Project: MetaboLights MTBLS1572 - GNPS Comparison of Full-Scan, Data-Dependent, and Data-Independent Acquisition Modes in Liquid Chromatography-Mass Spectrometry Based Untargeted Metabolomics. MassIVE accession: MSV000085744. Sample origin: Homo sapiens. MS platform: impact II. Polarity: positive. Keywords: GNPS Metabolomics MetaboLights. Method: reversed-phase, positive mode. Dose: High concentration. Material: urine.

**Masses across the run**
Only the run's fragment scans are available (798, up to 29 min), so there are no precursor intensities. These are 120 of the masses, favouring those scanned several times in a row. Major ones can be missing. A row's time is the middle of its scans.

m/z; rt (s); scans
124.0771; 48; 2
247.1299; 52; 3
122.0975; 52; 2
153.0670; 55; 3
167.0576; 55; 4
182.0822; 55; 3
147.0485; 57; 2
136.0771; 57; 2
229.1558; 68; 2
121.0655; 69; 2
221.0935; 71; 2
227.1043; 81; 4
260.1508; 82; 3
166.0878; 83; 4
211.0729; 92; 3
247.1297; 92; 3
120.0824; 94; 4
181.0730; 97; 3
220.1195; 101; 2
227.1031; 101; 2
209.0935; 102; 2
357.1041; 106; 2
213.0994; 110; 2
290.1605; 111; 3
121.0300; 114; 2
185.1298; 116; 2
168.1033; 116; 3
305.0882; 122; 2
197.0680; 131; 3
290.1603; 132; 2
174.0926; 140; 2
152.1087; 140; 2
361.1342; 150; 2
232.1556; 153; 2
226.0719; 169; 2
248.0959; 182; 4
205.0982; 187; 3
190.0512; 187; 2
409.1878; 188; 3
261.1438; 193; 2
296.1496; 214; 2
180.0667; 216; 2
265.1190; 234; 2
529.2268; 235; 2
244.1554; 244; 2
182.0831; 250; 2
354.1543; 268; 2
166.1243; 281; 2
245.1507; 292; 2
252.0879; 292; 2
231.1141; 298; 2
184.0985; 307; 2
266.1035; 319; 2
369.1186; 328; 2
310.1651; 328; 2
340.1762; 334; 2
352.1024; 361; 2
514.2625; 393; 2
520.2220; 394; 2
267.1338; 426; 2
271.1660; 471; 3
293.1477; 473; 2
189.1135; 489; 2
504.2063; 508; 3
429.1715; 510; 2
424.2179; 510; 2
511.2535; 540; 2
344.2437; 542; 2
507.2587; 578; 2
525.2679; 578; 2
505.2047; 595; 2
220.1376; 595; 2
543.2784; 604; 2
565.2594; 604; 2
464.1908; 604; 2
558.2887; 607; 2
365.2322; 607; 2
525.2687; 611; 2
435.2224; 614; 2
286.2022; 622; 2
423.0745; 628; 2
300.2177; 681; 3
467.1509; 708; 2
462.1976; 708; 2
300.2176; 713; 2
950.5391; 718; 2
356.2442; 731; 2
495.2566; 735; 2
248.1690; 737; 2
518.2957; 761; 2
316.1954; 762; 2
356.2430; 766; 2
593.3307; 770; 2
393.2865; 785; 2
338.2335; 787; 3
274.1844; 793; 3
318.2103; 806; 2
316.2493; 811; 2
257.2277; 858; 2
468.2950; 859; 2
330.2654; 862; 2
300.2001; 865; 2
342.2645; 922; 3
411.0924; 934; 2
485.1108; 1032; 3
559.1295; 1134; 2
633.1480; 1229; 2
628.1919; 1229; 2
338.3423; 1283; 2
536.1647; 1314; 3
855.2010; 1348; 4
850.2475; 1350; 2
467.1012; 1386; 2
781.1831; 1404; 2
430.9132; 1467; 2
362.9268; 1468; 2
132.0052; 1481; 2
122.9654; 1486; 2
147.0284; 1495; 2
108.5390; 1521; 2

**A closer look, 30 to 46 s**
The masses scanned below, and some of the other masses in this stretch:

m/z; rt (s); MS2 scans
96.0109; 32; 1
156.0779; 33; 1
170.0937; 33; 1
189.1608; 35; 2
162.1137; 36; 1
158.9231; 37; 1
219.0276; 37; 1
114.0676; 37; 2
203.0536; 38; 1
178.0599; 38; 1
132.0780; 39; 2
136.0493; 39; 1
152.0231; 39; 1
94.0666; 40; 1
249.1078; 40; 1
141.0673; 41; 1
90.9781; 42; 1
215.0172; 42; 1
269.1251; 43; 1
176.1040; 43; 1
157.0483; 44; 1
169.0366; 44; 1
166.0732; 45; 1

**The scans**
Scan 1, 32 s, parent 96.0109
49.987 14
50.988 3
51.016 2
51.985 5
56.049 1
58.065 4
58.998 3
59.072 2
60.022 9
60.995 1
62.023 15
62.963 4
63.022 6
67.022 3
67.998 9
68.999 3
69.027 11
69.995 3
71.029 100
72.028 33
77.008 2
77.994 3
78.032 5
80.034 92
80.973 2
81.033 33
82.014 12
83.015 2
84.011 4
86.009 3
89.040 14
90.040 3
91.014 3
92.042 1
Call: Neutral losses: H2S to 62.023. Formula: undetermined. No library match.

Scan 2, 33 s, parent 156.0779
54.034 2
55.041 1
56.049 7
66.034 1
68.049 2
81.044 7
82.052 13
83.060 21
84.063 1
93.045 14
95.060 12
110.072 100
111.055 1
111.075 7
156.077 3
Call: Neutral formula C6H9N3O2 ([M+H]+); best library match histidine, SMILES NC(Cc1c[nH]cn1)C(=O)O. Stereochemistry is not determined.
Peak formulas, by exact mass: 156.077 precursor; 111.055 C5H7N2O+ (CH3NO lost); 110.072 C5H8N3+ histidine immonium; 95.060 C5H7N2+ (CH3NO2 lost); 93.045 C5H5N2+ (CH5NO2 lost); 83.060 C4H7N2+ (piece *Cc1c[nH]cn1); 81.044 C4H5N2+ (piece *Cc1c[nH]cn1); 68.049 C4H6N+ (C2H4N2O2 lost); 56.049 C3H6N+; 54.034 C3H4N+

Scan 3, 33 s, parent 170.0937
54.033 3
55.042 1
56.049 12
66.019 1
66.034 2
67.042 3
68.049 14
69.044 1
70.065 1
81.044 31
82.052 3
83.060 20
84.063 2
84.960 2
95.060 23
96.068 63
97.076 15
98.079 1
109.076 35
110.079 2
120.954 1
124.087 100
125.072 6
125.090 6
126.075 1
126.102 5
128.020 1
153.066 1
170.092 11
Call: [M+H]+, C7H11N3O2, Cn1cnc(CC(N)C(=O)O)c1, 1-Methyl-L-histidine [level 2].
Peak formulas, by exact mass: 170.092 precursor; 153.066 C7H9N2O2+ (NH3 lost); 126.102 C6H12N3+ (CO2 lost); 125.072 C6H9N2O+ (CH3NO lost); 124.087 C6H10N3+ (CH2O2 lost); 109.076 C6H9N2+ (CH3NO2 lost); 97.076 C5H9N2+ (piece *Cc1cn(C)cn1); 95.060 C5H7N2+ (piece *Cc1cn(C)cn1); 83.060 C4H7N2+ (piece *c1cn(C)cn1); 81.044 C4H5N2+ (piece *c1cn(C)cn1); 70.065 C4H8N+; 68.049 C4H6N+; 66.034 C4H4N+; 56.049 C3H6N+; 54.033 C3H4N+

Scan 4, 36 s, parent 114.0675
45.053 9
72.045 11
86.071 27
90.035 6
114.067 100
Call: Tentatively Creatinine, CN1CC(=O)NC1=N (C4H7N3O, [M+H]+).
Peak formulas, by exact mass: 114.067 precursor; 86.071 C3H8N3+ (CO lost); 72.045 C3H6NO+ (CH2N2 lost)
Ranked candidates for C4H7N3O [M+H]+: Creatinine, CN1CC(=O)NC1=N: 56%; other: 44%

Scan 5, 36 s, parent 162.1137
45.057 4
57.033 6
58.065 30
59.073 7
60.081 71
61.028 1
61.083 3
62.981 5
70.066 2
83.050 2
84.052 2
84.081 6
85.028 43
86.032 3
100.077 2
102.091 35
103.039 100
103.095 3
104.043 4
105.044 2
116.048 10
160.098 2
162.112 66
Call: The ion is C7H16NO3+. Class: Organonitrogen compounds.
Peak formulas, by exact mass: 162.112 precursor; 103.039 C4H7O3+ (C3H9N lost); 102.091 C5H12NO+ (C2H4O2 lost); 85.028 C4H5O2+; 84.081 C5H10N+ (C2H6O3 lost); 60.081 C3H10N+; 58.065 C3H8N+; 57.033 C3H5O+

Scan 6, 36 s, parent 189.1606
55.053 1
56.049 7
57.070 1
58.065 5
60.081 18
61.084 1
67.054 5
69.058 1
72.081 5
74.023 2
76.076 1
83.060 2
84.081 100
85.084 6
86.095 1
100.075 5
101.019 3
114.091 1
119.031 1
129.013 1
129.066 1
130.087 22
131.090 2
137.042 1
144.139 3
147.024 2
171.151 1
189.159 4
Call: Nepsilon,nepsilon,nepsilon-trimethyllysine, C9H20N2O2, [M+H]+, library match (level 2). SMILES C[N+](C)(C)CCCCC(N)C(=O)[O-]. Belongs to Carboxylic acids and derivatives.
Peak formulas, by exact mass: 189.159 precursor; 144.139 C8H18NO+ (CH3NO lost); 130.087 C6H12NO2+ (C3H9N lost); 86.095 C5H12N+; 84.081 C5H10N+; 74.023 C2H4NO2+; 67.054 C5H7+; 60.081 C3H10N+ protonated trimethylamine; 56.049 C3H6N+

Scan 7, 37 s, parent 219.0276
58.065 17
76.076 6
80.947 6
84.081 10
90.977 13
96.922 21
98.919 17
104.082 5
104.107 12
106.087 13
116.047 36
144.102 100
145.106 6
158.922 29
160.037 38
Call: Fragments with one fitting formula: 58.065 C3H8N+. Formula: undetermined. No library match.

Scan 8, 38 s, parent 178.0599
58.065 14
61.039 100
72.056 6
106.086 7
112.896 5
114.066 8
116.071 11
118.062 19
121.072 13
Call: [M+Na]+ of C6H9N3O2, probably histidine, NC(Cc1c[nH]cn1)C(=O)O. This ion alone may not settle the call.
Peak formulas, by exact mass: 114.066 C4H8N3O+ (C2HNaO lost); 58.065 C3H8N+

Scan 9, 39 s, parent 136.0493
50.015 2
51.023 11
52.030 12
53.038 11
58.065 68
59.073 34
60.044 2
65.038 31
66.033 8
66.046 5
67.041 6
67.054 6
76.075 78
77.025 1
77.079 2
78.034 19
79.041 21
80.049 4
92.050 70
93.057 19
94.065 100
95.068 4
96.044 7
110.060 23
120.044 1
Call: Appears at about the same time as scan 4, and together they fit one molecule, C4H7N3O, as [M+H]+ there and [M+Na]+ here. That would make the ion C4H7N3NaO+.

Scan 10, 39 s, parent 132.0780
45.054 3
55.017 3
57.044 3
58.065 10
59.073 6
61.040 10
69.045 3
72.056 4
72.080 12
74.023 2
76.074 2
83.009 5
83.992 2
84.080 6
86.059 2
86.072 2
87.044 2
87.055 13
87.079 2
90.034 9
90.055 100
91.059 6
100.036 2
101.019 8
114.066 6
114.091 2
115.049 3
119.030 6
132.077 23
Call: C4H9N3O2, [M+H]+: Creatine or an isomer (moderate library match). CN(CC(=O)O)C(=N)N.
Peak formulas, by exact mass: 132.077 precursor; 115.049 C4H7N2O2+ (NH3 lost); 114.066 C4H8N3O+ (H2O lost); 90.055 C3H8NO2+ (CH2N2 lost); 87.055 C3H7N2O+ (CH3NO lost); 69.045 C3H5N2+ (CH5NO2 lost)

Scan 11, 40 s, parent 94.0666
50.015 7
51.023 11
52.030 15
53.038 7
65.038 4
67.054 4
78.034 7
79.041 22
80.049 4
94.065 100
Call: The ion is C6H8N+. Class: Pyridines and derivatives.
Peak formulas, by exact mass: 94.065 precursor; 80.049 C5H6N+ (CH2 lost); 78.034 C5H4N+ (CH4 lost); 67.054 C5H7+ (HCN lost); 65.038 C5H5+ (CH3N lost); 53.038 C4H5+ (C2H3N lost); 51.023 C4H3+ (C2H5N lost)

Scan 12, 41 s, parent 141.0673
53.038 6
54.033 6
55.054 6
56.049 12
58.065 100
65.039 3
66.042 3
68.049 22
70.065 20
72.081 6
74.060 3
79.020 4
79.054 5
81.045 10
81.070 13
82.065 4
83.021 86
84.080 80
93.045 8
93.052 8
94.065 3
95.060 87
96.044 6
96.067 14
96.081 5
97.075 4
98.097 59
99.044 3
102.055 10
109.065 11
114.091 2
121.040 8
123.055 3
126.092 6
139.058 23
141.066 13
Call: Likely formula C6H8N2O2 ([M+H]+, ion C6H9N2O2+).

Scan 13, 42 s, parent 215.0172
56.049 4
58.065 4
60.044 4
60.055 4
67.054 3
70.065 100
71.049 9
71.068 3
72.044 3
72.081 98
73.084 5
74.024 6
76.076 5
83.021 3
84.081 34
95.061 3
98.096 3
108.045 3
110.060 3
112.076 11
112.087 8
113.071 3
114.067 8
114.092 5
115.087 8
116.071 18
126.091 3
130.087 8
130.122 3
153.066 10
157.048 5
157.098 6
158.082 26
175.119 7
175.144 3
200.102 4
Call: Formula: undetermined. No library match.

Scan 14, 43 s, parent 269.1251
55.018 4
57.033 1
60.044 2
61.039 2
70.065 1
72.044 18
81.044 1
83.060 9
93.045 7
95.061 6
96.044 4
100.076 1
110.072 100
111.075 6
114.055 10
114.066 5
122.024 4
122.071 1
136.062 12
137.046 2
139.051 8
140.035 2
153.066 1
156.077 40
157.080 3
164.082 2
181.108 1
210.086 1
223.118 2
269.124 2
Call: Level 2: N-Acetyl-L-carnosine | C11H16N4O4 | [M+H]+ | CC(=O)NCCC(=O)NC(Cc1cnc[nH]1)C(=O)O. Class: Organic acids and derivatives / Peptidomimetics.
Peak formulas, by exact mass: 269.124 precursor; 223.118 C10H15N4O2+ (CH2O2 lost); 210.086 C9H12N3O3+ (piece *CCC(=O)NC(Cc1cnc[nH]1)C(=O)O); 181.108 C8H13N4O+ (C3H4O3 lost); 164.082 C8H10N3O+; 156.077 C6H10N3O2+ (piece *NC(Cc1cnc[nH]1)C(=O)O); 122.071 C6H8N3+; 114.055 C5H8NO2+ (piece *C(=O)CCNC(C)=O); 110.072 C5H8N3+ histidine immonium; 95.061 C5H7N2+; 93.045 C5H5N2+; 83.060 C4H7N2+ (piece *Cc1cnc[nH]1); 81.044 C4H5N2+ (piece *Cc1cnc[nH]1); 72.044 C3H6NO+; 60.044 C2H6NO+; 55.018 C3H3O+

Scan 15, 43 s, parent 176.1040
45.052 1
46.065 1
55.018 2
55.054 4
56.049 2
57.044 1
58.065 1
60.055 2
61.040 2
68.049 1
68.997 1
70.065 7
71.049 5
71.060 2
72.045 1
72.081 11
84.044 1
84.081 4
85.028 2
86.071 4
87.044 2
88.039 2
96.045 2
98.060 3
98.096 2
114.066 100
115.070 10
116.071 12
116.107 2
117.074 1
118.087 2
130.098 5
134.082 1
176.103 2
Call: Likely formula C6H13N3O3 ([M+H]+, ion C6H14N3O3+).
Peak formulas, by exact mass: 176.103 precursor; 130.098 C5H12N3O+ (CH2O2 lost); 114.066 C4H8N3O+ (C2H6O2 lost); 86.071 C3H8N3+ (C3H6O3 lost); 72.081 C4H10N+; 71.049 C4H7O+; 70.065 C4H8N+
Ranked candidates for C6H13N3O3 [M+H]+: CN(CC(=O)OCCO)C(=N)N (in silico): 14%; 5-Guanidino-2-hydroxypentanoic acid, N=C(N)NCCCC(O)C(=O)O: 3%; other: 83%

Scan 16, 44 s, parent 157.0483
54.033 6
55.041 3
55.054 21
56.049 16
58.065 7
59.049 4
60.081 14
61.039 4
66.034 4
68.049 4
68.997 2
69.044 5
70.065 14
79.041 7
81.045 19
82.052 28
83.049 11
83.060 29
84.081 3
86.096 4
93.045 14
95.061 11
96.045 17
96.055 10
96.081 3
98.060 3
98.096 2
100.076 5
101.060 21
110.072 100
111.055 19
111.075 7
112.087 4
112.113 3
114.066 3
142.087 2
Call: Fragments with one fitting formula: 111.055 C5H7N2O+, 55.054 C4H7+, 54.033 C3H4N+. Formula: undetermined. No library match.

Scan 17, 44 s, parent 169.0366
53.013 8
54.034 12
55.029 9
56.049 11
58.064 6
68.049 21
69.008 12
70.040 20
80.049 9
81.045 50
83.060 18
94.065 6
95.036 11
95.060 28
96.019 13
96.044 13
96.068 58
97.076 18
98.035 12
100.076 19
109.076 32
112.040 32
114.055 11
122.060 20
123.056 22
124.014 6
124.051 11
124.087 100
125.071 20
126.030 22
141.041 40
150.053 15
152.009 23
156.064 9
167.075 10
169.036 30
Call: The ion is C5H5N4O3+. Some main peaks are unassigned, so the spectrum may be mixed.

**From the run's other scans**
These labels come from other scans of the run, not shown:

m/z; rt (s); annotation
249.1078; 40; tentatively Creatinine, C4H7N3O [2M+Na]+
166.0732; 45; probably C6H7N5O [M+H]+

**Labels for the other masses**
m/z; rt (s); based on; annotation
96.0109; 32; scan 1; unknown
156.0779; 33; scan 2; putatively histidine, C6H9N3O2 [M+H]+
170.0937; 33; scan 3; putatively 1-Methyl-L-histidine, C7H11N3O2 [M+H]+
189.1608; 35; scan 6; putatively Nepsilon,nepsilon,nepsilon-trimethyllysine, C9H20N2O2 [M+H]+
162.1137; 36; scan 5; C7H16NO3+
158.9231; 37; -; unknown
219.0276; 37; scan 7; unknown
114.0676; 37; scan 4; tentatively Creatinine, C4H7N3O [M+H]+
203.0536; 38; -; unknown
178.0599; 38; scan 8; likely histidine, C6H9N3O2 [M+Na]+
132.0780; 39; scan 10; tentatively Creatine or an isomer, C4H9N3O2 [M+H]+
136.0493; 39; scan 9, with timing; probably [M+Na]+ of the molecule that gives 114.0676 (tentatively Creatinine)
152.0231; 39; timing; probably [M+K]+ of the molecule that gives 114.0676 (tentatively Creatinine)
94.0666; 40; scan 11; C6H8N+
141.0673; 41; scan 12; probably C6H8N2O2 [M+H]+
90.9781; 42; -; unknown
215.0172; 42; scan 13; unknown
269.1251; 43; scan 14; putatively N-Acetyl-L-carnosine, C11H16N4O4 [M+H]+
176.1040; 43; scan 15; probably C6H13N3O3 [M+H]+
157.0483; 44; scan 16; unknown
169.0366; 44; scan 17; probably C5H5N4O3+ (the spectrum may be mixed)

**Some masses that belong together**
- At 37 s, 3 masses probably come from one molecule, tentatively Creatinine (C4H7N3O): 114.0676 [M+H]+, 136.0493 [M+Na]+ and 152.0231 [M+K]+.